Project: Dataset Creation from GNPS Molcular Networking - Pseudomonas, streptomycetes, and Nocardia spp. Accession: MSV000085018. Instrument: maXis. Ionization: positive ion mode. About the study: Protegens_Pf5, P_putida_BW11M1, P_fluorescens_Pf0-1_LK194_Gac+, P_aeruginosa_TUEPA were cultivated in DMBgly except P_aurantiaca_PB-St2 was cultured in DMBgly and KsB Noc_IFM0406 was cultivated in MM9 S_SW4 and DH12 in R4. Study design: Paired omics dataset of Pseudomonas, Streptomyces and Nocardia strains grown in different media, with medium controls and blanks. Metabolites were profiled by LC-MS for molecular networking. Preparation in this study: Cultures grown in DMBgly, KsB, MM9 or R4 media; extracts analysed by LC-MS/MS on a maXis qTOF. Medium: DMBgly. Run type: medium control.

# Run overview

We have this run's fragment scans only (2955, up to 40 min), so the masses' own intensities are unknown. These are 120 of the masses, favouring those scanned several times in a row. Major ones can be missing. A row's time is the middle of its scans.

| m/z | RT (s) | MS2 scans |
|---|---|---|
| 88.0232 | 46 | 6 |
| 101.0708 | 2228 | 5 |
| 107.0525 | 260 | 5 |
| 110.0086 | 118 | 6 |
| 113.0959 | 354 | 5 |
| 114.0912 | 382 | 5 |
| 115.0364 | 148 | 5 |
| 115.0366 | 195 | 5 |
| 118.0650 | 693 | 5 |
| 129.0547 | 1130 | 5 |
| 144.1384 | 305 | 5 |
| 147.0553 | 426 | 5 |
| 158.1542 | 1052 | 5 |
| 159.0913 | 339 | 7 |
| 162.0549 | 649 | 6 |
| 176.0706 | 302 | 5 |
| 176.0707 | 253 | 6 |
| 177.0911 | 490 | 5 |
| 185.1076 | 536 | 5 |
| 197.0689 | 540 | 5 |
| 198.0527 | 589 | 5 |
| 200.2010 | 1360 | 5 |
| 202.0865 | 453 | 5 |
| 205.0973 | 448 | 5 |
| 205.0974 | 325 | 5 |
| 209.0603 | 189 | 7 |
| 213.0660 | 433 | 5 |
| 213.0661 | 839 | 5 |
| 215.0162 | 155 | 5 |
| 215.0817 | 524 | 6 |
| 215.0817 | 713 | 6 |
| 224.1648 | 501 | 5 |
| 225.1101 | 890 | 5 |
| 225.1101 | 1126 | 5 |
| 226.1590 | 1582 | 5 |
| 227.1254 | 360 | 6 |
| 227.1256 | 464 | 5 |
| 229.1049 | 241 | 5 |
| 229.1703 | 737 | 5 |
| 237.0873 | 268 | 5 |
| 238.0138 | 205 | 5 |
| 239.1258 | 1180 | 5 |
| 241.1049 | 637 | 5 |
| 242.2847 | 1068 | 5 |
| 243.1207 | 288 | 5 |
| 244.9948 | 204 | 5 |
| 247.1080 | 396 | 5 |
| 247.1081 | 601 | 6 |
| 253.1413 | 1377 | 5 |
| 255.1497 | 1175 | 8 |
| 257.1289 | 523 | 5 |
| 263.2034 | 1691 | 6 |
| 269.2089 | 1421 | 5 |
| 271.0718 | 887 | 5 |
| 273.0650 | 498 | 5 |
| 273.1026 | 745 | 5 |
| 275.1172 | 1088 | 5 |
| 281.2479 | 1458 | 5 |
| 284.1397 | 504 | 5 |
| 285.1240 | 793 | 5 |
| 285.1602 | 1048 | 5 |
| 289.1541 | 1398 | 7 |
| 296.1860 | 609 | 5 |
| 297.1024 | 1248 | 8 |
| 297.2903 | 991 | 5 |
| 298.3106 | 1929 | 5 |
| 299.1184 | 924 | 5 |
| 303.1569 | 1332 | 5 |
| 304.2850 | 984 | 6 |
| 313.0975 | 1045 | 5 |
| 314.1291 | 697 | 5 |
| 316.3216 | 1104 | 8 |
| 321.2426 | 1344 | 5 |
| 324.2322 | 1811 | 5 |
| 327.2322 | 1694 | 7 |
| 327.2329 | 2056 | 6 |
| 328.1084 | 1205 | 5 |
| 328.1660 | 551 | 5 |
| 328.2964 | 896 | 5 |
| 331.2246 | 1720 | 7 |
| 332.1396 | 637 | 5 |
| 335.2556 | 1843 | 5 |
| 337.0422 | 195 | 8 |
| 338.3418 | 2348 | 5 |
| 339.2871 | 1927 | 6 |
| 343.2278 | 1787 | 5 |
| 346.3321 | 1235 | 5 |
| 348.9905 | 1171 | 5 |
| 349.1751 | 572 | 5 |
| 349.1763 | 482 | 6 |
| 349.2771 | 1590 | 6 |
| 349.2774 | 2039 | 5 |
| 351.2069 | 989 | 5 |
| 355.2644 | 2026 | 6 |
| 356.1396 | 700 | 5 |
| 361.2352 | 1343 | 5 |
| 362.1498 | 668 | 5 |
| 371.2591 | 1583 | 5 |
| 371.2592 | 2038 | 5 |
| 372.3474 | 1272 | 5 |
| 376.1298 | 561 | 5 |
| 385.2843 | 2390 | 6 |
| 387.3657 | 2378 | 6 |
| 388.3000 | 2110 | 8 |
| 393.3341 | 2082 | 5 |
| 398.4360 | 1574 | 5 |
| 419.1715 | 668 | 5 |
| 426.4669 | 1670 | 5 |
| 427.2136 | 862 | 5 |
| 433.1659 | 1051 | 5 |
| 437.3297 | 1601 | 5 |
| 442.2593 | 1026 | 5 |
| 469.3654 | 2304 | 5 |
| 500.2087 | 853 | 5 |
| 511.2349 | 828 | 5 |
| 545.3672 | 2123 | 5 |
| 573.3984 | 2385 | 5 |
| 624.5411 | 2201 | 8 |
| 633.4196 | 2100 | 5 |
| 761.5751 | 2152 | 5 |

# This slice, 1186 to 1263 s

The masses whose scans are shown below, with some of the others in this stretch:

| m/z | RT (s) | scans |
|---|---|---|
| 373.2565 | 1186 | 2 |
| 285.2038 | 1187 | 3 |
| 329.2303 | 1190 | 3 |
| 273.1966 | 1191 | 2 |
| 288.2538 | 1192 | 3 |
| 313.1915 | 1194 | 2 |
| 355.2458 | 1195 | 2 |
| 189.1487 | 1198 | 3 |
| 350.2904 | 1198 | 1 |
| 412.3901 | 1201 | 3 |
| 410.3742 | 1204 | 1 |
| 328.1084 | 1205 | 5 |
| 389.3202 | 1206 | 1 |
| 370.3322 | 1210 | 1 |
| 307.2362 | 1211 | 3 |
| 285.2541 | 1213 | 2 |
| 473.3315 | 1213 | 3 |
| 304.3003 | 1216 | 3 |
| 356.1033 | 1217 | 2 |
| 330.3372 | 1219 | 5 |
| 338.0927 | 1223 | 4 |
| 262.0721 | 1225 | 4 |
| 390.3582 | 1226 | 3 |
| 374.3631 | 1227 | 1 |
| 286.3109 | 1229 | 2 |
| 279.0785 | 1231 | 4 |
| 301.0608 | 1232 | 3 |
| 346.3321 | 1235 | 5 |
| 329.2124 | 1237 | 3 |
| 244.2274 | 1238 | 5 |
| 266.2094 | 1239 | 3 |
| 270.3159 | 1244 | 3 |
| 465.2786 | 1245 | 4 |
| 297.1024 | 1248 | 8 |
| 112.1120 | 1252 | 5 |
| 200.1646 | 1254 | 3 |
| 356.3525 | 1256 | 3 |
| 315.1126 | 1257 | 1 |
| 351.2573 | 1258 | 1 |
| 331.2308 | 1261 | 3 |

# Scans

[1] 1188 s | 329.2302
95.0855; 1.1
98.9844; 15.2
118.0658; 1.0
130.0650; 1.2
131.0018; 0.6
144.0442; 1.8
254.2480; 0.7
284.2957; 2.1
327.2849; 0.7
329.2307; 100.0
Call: By mass alone: 118.0658 C8H8N+, 95.0855 C7H11+.

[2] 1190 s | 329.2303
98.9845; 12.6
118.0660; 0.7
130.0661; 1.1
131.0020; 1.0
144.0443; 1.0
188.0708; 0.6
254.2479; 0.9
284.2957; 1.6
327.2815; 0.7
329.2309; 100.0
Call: By mass alone: 118.0660 C8H8N+.

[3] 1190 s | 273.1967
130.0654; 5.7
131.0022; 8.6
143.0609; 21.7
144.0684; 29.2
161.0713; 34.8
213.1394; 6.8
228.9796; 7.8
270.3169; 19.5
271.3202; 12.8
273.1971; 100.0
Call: Tentative composition C17H25N2O+. Confidence 0.76.
Peak assignments:
  273.1971 C17H25N2O+ precursor
  213.1394 C14H17N2+ (loss of C3H8O)
  161.0713 C9H9N2O+ (loss of C8H16)
  144.0684 C9H8N2+•
  143.0609 C9H7N2+ (loss of C8H18O)
  130.0654 C9H8N+ (loss of C8H17NO)

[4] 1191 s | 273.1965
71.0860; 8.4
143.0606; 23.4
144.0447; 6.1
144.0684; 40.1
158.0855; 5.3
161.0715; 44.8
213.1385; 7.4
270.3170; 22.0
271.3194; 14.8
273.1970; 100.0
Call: Tentative composition C17H25N2O+. Confidence 0.76.
Peak assignments:
  273.1970 C17H25N2O+ precursor
  213.1385 C14H17N2+ (loss of C3H8O)
  161.0715 C9H9N2O+ (loss of C8H16)
  144.0684 C9H8N2+•
  144.0447 C9H6NO+ (loss of C8H19N)
  143.0606 C9H7N2+ (loss of C8H18O)
  71.0860 C5H11+

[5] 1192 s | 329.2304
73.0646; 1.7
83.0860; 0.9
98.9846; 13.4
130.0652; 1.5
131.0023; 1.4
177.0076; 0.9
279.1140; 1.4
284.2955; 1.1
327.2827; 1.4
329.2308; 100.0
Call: By mass alone: 83.0860 C6H11+.

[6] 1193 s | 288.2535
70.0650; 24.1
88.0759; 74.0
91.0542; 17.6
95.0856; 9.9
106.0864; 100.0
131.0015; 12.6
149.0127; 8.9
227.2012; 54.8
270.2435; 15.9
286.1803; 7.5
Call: Tentative: Lauryl diethanolamide (C16H33NO3, [M+H]+), CCCCCCCCCCCC(=O)N(CCO)CCO, or a close isomer. Chain, branch and double-bond positions are not determined.
Peak assignments:
  270.2435 C16H32NO2+ (loss of H2O)
  227.2012 C14H27O2+ (loss of C2H7NO)
  106.0864 C4H12NO2+ (loss of C12H22O)
  95.0856 C7H11+
  88.0759 C4H10NO+
  70.0650 C4H8N+

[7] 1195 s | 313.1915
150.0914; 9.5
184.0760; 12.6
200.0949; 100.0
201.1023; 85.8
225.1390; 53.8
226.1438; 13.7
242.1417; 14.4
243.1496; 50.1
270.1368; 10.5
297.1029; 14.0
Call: The ion is C19H25N2O2+. Confidence 0.96.
Peak assignments:
  270.1368 C16H18N2O2+•
  243.1496 C15H19N2O+ (loss of C4H6O)
  242.1417 C15H18N2O+•
  225.1390 C15H17N2+ (loss of C4H8O2)
  201.1023 C12H13N2O+ (loss of C7H12O)
  200.0949 C12H12N2O+•
  184.0760 C12H10NO+ (loss of C7H15NO)
  150.0914 C9H12NO+ (loss of C10H13NO)

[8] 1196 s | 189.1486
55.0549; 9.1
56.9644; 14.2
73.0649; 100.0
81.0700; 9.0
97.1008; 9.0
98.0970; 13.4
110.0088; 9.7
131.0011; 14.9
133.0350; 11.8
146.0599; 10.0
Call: C10H21O3+; most likely C10H20O3 as [M+H]+. No structure assigned. Confidence 0.88.
Peak assignments:
  97.1008 C7H13+ (loss of C3H8O3)
  81.0700 C6H9+
  73.0649 C4H9O+ (loss of C6H12O2)
  55.0549 C4H7+ (loss of C6H14O3)

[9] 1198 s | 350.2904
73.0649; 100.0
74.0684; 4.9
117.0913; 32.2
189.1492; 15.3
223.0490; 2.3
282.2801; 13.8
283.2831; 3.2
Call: Candidate ion formulas, none certain: C18H40NO5+, score 0.82. If right, neutral C18H36O5, [M+NH4]+. Assuming C18H40NO5+: fragments: 189.1492 C10H21O3+, 117.0913 C6H13O2+, 73.0649 C4H9O+.

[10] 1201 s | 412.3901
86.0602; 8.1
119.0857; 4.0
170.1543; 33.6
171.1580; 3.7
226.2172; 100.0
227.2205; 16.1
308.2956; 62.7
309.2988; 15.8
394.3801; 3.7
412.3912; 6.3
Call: C24H50N3O2+; most likely C24H49N3O2 as [M+H]+. No structure assigned. Confidence 0.90.
Peak assignments:
  412.3912 C24H50N3O2+ precursor
  308.2956 C20H38NO+ (loss of C4H12N2O)
  226.2172 C14H28NO+ (loss of C10H22N2O)
  170.1543 C10H20NO+
  119.0857 C9H11+
  86.0602 C4H8NO+

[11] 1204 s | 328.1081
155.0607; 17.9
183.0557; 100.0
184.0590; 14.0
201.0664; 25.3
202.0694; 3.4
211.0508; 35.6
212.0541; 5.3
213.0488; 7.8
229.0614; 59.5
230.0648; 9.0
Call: Tentatively O=C(c1c[nH]c2ccccc12)c1nccc2c1[nH]c1ccc(O)cc12 or a related isomer (C20H13N3O2, [M+H]+). Confidence 0.51.
Candidates for C20H13N3O2 [M+H]+, with the chance of each:
  O=C(c1c[nH]c2ccccc12)c1nccc2c1[nH]c1ccc(O)cc12 24%
  O=C(c1c[nH]c2ccccc12)c1nc(O)cc2c1[nH]c1ccccc12 (in silico) 5%
  O=C(c1c[nH]c2ccccc12)c1nccc2c1[nH]c1c(O)cccc12 (in silico) 3%
  other 68%
Peak assignments:
  211.0508 C12H7N2O2+ (loss of C8H7N)
  201.0664 C11H9N2O2+ (loss of C9H5N)
  183.0557 C11H7N2O+ (loss of C9H7NO)
  155.0607 C10H7N2+ (loss of C10H7NO2)

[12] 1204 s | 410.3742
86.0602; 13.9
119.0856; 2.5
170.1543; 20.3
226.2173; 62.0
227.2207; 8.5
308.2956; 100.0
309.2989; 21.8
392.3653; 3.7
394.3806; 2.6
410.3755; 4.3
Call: C24H48N3O2+; most likely C24H47N3O2 as [M+H]+. No structure assigned. Confidence 0.93.
Peak assignments:
  410.3755 C24H48N3O2+ precursor
  308.2956 C20H38NO+ (loss of C4H10N2O)
  226.2173 C14H28NO+ (loss of C10H20N2O)
  170.1543 C10H20NO+
  86.0602 C4H8NO+

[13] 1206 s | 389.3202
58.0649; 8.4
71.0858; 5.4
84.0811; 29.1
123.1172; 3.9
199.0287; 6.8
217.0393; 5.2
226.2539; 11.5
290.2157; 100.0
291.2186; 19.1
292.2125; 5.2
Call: By mass alone: 84.0811 C5H10N+, 71.0858 C5H11+, 58.0649 C3H8N+. Often a marker: 84.0811 (lysine or pipecolate immonium); isomers are possible.

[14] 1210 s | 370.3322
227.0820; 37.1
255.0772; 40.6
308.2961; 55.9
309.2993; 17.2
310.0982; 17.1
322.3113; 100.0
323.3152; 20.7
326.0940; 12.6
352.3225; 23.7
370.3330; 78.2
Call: Tentatively N,N-bis(2-hydroxyethyl)octadeca-9,12-dien-1-amine oxide, CCCCCC=CCC=CCCCCCCCC[N+]([O-])(CCO)CCO or a related isomer (C22H43NO3, [M+H]+). Confidence 0.54.
Peak assignments:
  370.3330 C22H44NO3+ precursor
  352.3225 C22H42NO2+ (loss of H2O)
  322.3113 C21H40NO+ (loss of CH4O2)
  308.2961 C20H38NO+ (loss of C2H6O2)

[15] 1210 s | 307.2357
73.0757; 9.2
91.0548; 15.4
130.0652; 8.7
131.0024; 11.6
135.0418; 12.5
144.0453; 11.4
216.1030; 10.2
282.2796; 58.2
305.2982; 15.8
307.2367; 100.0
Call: The ion is C16H32N2NaO2+. Another ion of the same compound would help confirm this.

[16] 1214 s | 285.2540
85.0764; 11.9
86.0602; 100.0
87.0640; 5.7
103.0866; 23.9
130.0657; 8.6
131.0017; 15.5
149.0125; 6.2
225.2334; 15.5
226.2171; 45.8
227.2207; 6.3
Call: C16H33N2O2+; most likely C16H32N2O2 as [M+H]+. No structure assigned. Confidence 0.96.
Candidates for C16H32N2O2 [M+H]+, with the chance of each:
  CCCCCCCCCCCC(=O)NCCNC(C)=O (in silico) 12%
  other 88%
Peak assignments:
  226.2171 C14H28NO+ (loss of C2H5NO)
  225.2334 C14H29N2+ (loss of C2H4O2)
  103.0866 C4H11N2O+ (loss of C12H22O)
  86.0602 C4H8NO+ (loss of C12H25NO)
  85.0764 C4H9N2+

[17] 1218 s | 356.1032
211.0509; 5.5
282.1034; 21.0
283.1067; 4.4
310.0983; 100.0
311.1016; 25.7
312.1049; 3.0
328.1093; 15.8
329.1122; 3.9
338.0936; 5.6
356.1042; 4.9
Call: C21H14N3O3+; most likely C21H13N3O3 as [M+H]+. No structure assigned. Confidence 0.99.
Candidates for C21H13N3O3 [M+H]+, with the chance of each:
  Pityriacitrin B, O=C(O)c1cc2c([nH]c3ccccc32)c(C(=O)c2c[nH]c3ccccc23)n1 43%
  O=C(O)c1cc2c([nH]c3ccccc32)c(=O)c(-c2c[nH]c3ccccc23)n1 10%
  other 47%
Peak assignments:
  356.1042 C21H14N3O3+ precursor
  338.0936 C21H12N3O2+ (loss of H2O)
  328.1093 C20H14N3O2+ (loss of CO)
  310.0983 C20H12N3O+ (loss of CH2O2)
  282.1034 C19H12N3+ (loss of C2H2O3)
  211.0509 C12H7N2O2+ (loss of C9H7NO)

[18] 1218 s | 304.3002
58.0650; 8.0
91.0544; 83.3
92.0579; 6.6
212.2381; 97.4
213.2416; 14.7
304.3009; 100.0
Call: Benzododecinium, CCCCCCCCCCCC[N+](C)(C)Cc1ccccc1 or a close isomer (C21H38N, [M]+). Confidence 0.94. Class: Benzene and substituted derivatives.
Peak assignments:
  304.3009 C21H38N+ precursor
  212.2381 C14H30N+ (loss of C7H8)
  91.0544 C7H7+
  58.0650 C3H8N+

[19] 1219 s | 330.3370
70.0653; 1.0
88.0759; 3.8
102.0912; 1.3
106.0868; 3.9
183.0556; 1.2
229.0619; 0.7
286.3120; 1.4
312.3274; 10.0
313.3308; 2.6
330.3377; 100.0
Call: The ion is C20H44NO2+. Confidence 1.00.
Peak assignments:
  330.3377 C20H44NO2+ precursor
  312.3274 C20H42NO+ (loss of H2O)
  286.3120 C18H40NO+ (loss of C2H4O)

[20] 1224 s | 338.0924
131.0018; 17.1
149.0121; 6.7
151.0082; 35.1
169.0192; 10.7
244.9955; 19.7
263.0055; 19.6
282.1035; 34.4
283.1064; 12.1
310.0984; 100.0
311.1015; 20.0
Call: The ion is C21H12N3O2+. Another ion of the same compound would help confirm this. Confidence 0.90.
Peak assignments:
  310.0984 C20H12N3O+ (loss of CO)
  282.1035 C19H12N3+ (loss of C2O2)

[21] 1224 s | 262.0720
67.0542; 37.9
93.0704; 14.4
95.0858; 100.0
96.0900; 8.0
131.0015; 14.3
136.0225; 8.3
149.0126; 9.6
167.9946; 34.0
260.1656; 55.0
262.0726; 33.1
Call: C14H16NS2+; most likely C14H15NS2 as [M+H]+. No structure assigned. Confidence 0.93. Class: Benzothiazoles.
Peak assignments:
  262.0726 C14H16NS2+ precursor
  167.9946 C7H6NS2+ (loss of C7H10)
  136.0225 C7H6NS+ (loss of C7H10S)
  95.0858 C7H11+ (loss of C7H5NS2)
  93.0704 C7H9+ (loss of C7H7NS2)
  67.0542 C5H7+ (loss of C9H9NS2)

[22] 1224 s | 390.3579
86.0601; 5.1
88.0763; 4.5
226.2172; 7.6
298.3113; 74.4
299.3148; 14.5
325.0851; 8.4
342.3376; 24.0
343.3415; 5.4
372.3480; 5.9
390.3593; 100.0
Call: C22H48NO4+; most likely C22H47NO4 as [M+H]+. No structure assigned. Confidence 0.79.
Candidates for C22H47NO4 [M+H]+, with the chance of each:
  CCCCCCCCCCCCCCCC[N+]([O-])(CCO)CCOCCO (in silico) 7%
  2-[hexadecyl-[2-(hydroxymethoxy)ethyl]amino]ethoxymethanol, CCCCCCCCCCCCCCCCN(CCOCO)CCOCO 4%
  other 89%
Peak assignments:
  390.3593 C22H48NO4+ precursor
  372.3480 C22H46NO3+ (loss of H2O)
  342.3376 C21H44NO2+ (loss of CH4O2)
  298.3113 C19H40NO+ (loss of C3H8O3)
  88.0763 C4H10NO+
  86.0601 C4H8NO+

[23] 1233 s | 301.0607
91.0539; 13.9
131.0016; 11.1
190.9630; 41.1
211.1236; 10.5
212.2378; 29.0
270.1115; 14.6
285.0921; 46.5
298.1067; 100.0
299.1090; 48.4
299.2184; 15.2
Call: The ion is C14H15NaO4P+. Another ion of the same compound would help confirm this. Much of the strong signal is not assigned to this ion.

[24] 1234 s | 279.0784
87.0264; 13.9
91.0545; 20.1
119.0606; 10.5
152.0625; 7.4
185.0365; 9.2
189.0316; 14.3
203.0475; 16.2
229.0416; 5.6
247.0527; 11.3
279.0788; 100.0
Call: C14H16O4P+; most likely C14H15O4P as [M+H]+. No structure assigned. Confidence 0.98. Class: Organic phosphoric acids and derivatives.
Candidates for C14H15O4P [M+H]+, with the chance of each:
  methyl (2-methylphenyl) phenyl phosphate, COP(=O)(Oc1ccccc1)Oc1ccccc1C 10%
  methyl (3-methylphenyl) phenyl phosphate, COP(=O)(Oc1ccccc1)Oc1cccc(C)c1 5%
  COP(=O)(Oc1ccccc1)Oc1ccc(C)cc1 (in silico) 3%
  other 82%
Peak assignments:
  279.0788 C14H16O4P+ precursor
  247.0527 C13H12O3P+ (loss of CH4O)
  203.0475 C8H12O4P+ (loss of C6H4)
  189.0316 C7H10O4P+ (loss of C7H6)
  185.0365 C8H10O3P+ (loss of C6H6O)
  152.0625 C12H8+•
  91.0545 C7H7+ (loss of C7H9O4P)

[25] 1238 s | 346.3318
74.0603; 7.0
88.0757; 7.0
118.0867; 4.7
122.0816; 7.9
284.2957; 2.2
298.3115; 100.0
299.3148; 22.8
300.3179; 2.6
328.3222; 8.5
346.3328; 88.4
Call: The ion is C20H44NO3+. Confidence 1.00. Class: Organonitrogen compounds.
Candidates for C20H44NO3 [M]+, with the chance of each:
  CCCCCCCCCCCCCCCC[N+](O)(CCO)CCO (in silico) 18%
  other 82%
Peak assignments:
  346.3328 C20H44NO3+ precursor
  328.3222 C20H42NO2+ (loss of H2O)
  298.3115 C19H40NO+ (loss of CH4O2)
  122.0816 C4H12NO3+
  118.0867 C5H12NO2+
  88.0757 C4H10NO+
  74.0603 C3H8NO+

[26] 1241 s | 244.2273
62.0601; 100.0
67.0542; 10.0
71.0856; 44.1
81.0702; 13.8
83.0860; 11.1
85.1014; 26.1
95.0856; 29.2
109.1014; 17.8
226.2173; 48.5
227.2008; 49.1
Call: Level 2: N-lauroylethanolamine | C14H29NO2 | [M+H]+ | CCCCCCCCCCCC(=O)NCCO Chain, branch and double-bond positions are not determined.
Peak assignments:
  227.2008 C14H27O2+ (loss of NH3)
  226.2173 C14H28NO+ (loss of H2O)
  109.1014 C8H13+
  95.0856 C7H11+
  85.1014 C6H13+ (loss of C8H17NO2)
  83.0860 C6H11+ (loss of C8H19NO2)
  81.0702 C6H9+
  71.0856 C5H11+ (loss of C9H19NO2)
  67.0542 C5H7+
  62.0601 C2H8NO+ (loss of C12H22O)

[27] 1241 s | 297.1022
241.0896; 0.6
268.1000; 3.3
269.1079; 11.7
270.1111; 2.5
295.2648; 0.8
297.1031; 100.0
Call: C20H13N2O+; most likely C20H12N2O as [M+H]+. No structure assigned. Confidence 0.91.
Candidates for C20H12N2O [M+H]+, with the chance of each:
  14H-quinolino[3,2-c]acridin-5-one, O=c1c2ccccc2[nH]c2c1ccc1cc3ccccc3nc12 11%
  14H-phenanthro[10,9-b]quinoxalin-1-one, O=c1cccc2c3ccccc3c3nc4ccccc4[nH]c3c12 9%
  O=Cc1cccc2cn3ccc4c5ccccc5nc-4c3cc12 (in silico) 4%
  other 76%
Peak assignments:
  297.1031 C20H13N2O+ precursor
  269.1079 C19H13N2+ (loss of CO)
  268.1000 C19H12N2+•

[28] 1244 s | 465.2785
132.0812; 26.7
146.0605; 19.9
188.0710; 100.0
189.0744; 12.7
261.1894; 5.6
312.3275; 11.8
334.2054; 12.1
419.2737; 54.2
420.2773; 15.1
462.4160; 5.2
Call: Neutral losses: CH2O2 to 419.2737. Candidate ion formulas, none certain: C25H41N2O4S+, score 0.77. If right, neutral C25H40N2O4S, [M+H]+. Assuming C25H41N2O4S+: peaks explained: 419.2737 C24H39N2O2S+, 334.2054 C16H32NO4S+, 261.1894 C14H29O2S+, 188.0710 C11H10NO2+, 146.0605 C9H8NO+, 132.0812 C9H10N+.

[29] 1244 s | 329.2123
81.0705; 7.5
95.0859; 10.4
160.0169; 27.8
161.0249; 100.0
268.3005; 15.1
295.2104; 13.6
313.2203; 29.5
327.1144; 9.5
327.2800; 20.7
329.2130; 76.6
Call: By mass alone: 95.0859 C7H11+, 81.0705 C6H9+.

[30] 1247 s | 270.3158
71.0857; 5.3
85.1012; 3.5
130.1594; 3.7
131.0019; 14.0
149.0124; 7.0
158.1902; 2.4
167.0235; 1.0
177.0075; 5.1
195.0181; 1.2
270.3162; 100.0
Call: The ion is C18H40N+.

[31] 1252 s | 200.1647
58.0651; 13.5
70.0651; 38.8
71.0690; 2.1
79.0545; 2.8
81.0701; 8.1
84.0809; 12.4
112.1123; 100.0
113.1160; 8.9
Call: C11H22NO2+; most likely C11H21NO2 as [M+H]+. No structure assigned. Confidence 0.99.
Peak assignments:
  112.1123 C7H14N+ (loss of C4H8O2)
  84.0809 C5H10N+ (loss of C6H12O2)
  81.0701 C6H9+ (loss of C5H13NO2)
  70.0651 C4H8N+ (loss of C7H14O2)
  58.0651 C3H8N+ (loss of C8H14O2)

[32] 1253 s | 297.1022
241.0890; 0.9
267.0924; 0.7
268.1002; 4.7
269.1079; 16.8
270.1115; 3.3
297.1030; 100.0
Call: C20H13N2O+; most likely C20H12N2O as [M+H]+. No structure assigned. Confidence 0.91.
Candidates for C20H12N2O [M+H]+, with the chance of each:
  14H-quinolino[3,2-c]acridin-5-one, O=c1c2ccccc2[nH]c2c1ccc1cc3ccccc3nc12 11%
  14H-phenanthro[10,9-b]quinoxalin-1-one, O=c1cccc2c3ccccc3c3nc4ccccc4[nH]c3c12 9%
  O=Cc1cccc2cn3ccc4c5ccccc5nc-4c3cc12 (in silico) 4%
  other 76%
Peak assignments:
  297.1030 C20H13N2O+ precursor
  269.1079 C19H13N2+ (loss of CO)
  268.1002 C19H12N2+•
  267.0924 C19H11N2+ (loss of CH2O)

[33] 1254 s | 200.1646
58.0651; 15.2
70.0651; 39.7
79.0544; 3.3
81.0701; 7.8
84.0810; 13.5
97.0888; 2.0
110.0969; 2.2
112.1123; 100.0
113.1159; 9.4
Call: C11H22NO2+; most likely C11H21NO2 as [M+H]+. No structure assigned. Confidence 0.99.
Peak assignments:
  112.1123 C7H14N+ (loss of C4H8O2)
  84.0810 C5H10N+ (loss of C6H12O2)
  81.0701 C6H9+ (loss of C5H13NO2)
  70.0651 C4H8N+ (loss of C7H14O2)
  58.0651 C3H8N+ (loss of C8H14O2)

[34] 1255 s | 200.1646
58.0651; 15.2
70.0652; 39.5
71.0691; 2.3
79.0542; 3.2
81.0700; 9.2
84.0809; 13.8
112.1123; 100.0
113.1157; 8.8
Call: C11H22NO2+; most likely C11H21NO2 as [M+H]+. No structure assigned. Confidence 0.99.
Peak assignments:
  112.1123 C7H14N+ (loss of C4H8O2)
  84.0809 C5H10N+ (loss of C6H12O2)
  81.0700 C6H9+ (loss of C5H13NO2)
  70.0652 C4H8N+ (loss of C7H14O2)
  58.0651 C3H8N+ (loss of C8H14O2)

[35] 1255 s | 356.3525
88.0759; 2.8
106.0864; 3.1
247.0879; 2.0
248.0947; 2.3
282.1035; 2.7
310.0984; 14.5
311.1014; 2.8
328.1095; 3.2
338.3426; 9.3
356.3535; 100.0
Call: C22H46NO2+; most likely C22H45NO2 as [M+H]+. No structure assigned.

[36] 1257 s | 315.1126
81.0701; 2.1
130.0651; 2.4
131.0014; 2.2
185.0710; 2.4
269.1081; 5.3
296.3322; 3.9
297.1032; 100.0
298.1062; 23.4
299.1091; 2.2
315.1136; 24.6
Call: C20H15N2O2+; most likely C20H14N2O2 as [M+H]+. No structure assigned. Confidence 0.81.
Peak assignments:
  315.1136 C20H15N2O2+ precursor
  297.1032 C20H13N2O+ (loss of H2O)
  269.1081 C19H13N2+ (loss of CH2O2)

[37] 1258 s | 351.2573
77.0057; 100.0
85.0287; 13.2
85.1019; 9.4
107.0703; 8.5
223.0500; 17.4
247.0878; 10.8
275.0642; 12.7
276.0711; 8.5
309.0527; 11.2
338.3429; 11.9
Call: By mass alone: 107.0703 C4H11O3+, 85.1019 C6H13+, 85.0287 C4H5O2+. Candidate ion formulas, none certain: C18H39O4S+, score 0.12.

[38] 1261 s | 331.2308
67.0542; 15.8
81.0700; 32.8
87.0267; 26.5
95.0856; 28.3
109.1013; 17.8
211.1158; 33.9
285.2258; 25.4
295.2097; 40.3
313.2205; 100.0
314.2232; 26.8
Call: C18H35O3S+; most likely C18H34O3S as [M+H]+. No structure assigned. Confidence 0.78.
Candidates for C18H34O3S [M+H]+, with the chance of each:
  O=C(O)CCCCCCCC1CCC(CCCCCCO)S1 (in silico) 7%
  8-[3-[(2R)-2-hydroxyoctyl]thiiran-2-yl]octanoic acid, CCCCCCC(O)CC1SC1CCCCCCCC(=O)O 4%
  other 89%
Peak assignments:
  313.2205 C18H33O2S+ (loss of H2O)
  295.2097 C18H31OS+ (loss of 2 H2O)
  285.2258 C17H33OS+ (loss of CH2O2)
  109.1013 C8H13+
  95.0856 C7H11+
  87.0267 C4H7S+
  81.0700 C6H9+
  67.0542 C5H7+

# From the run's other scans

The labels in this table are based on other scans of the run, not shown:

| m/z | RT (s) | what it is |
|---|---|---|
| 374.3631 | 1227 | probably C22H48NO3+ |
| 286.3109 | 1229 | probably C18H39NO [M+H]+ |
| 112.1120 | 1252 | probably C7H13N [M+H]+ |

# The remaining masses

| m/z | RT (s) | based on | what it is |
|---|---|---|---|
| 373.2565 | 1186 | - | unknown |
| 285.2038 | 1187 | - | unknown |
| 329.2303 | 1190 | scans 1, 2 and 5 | unknown |
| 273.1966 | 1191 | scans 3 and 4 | tentatively C17H25N2O+ |
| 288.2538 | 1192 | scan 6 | tentatively Lauryl diethanolamide or an isomer, C16H33NO3 [M+H]+, usually a lab contaminant |
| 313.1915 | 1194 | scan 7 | C19H25N2O2+ |
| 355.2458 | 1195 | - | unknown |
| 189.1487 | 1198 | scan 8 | probably C10H20O3 [M+H]+ |
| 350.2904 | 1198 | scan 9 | unknown |
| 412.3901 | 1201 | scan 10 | probably C24H49N3O2 [M+H]+ |
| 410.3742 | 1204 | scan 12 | probably C24H47N3O2 [M+H]+ |
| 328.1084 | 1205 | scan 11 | tentatively O=C(c1c[nH]c2ccccc12)c1nccc2c1[nH]c1ccc(O)cc12 or an isomer, C20H13N3O2 [M+H]+ |
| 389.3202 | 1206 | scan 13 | unknown |
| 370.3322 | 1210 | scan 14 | tentatively N,N-bis(2-hydroxyethyl)octadeca-9,12-dien-1-amine oxide or an isomer, C22H43NO3 [M+H]+ |
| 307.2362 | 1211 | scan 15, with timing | probably [M+Na]+ of the molecule that gives 285.2541 (C16H32N2O2) |
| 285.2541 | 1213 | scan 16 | probably C16H32N2O2 [M+H]+ |
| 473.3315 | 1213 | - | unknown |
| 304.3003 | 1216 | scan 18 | Benzododecinium or an isomer, C21H38N [M]+, usually a lab contaminant |
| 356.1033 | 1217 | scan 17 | probably C21H13N3O3 [M+H]+ |
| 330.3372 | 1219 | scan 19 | C20H44NO2+ |
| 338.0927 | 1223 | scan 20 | probably C21H12N3O2+ |
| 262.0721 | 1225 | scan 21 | probably C14H15NS2 [M+H]+ |
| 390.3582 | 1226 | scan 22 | probably C22H47NO4 [M+H]+ |
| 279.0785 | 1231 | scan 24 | probably C14H15O4P [M+H]+ |
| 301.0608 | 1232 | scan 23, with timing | probably [M+Na]+ of the molecule that gives 279.0785 (C14H15O4P) |
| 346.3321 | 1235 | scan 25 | C20H44NO3+ |
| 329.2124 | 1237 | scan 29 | unknown |
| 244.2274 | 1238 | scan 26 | putatively N-lauroylethanolamine or an isomer, C14H29NO2 [M+H]+ |
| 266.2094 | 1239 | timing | probably [M+Na]+ of the molecule that gives 244.2274 (putatively N-lauroylethanolamine or an isomer) |
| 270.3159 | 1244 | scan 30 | probably C18H40N+ |
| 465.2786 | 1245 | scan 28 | unknown |
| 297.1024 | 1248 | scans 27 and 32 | probably C20H12N2O [M+H]+ |
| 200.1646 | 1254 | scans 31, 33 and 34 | probably C11H21NO2 [M+H]+ |
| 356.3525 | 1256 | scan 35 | probably C22H45NO2 [M+H]+ |
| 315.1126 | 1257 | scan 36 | probably C20H14N2O2 [M+H]+ |
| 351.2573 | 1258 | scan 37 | unknown |
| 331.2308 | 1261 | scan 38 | probably C18H34O3S [M+H]+ |

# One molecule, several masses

- At 1213 s, 2 masses probably come from one molecule, C16H32N2O2: 285.2541 [M+H]+ and 307.2362 [M+Na]+.
- At 1231 s, 2 masses probably come from one molecule, C14H15O4P: 279.0785 [M+H]+ and 301.0608 [M+Na]+.
- At 1238 s, 2 masses probably come from one molecule, putatively N-lauroylethanolamine or an isomer (C14H29NO2): 244.2274 [M+H]+ and 266.2094 [M+Na]+.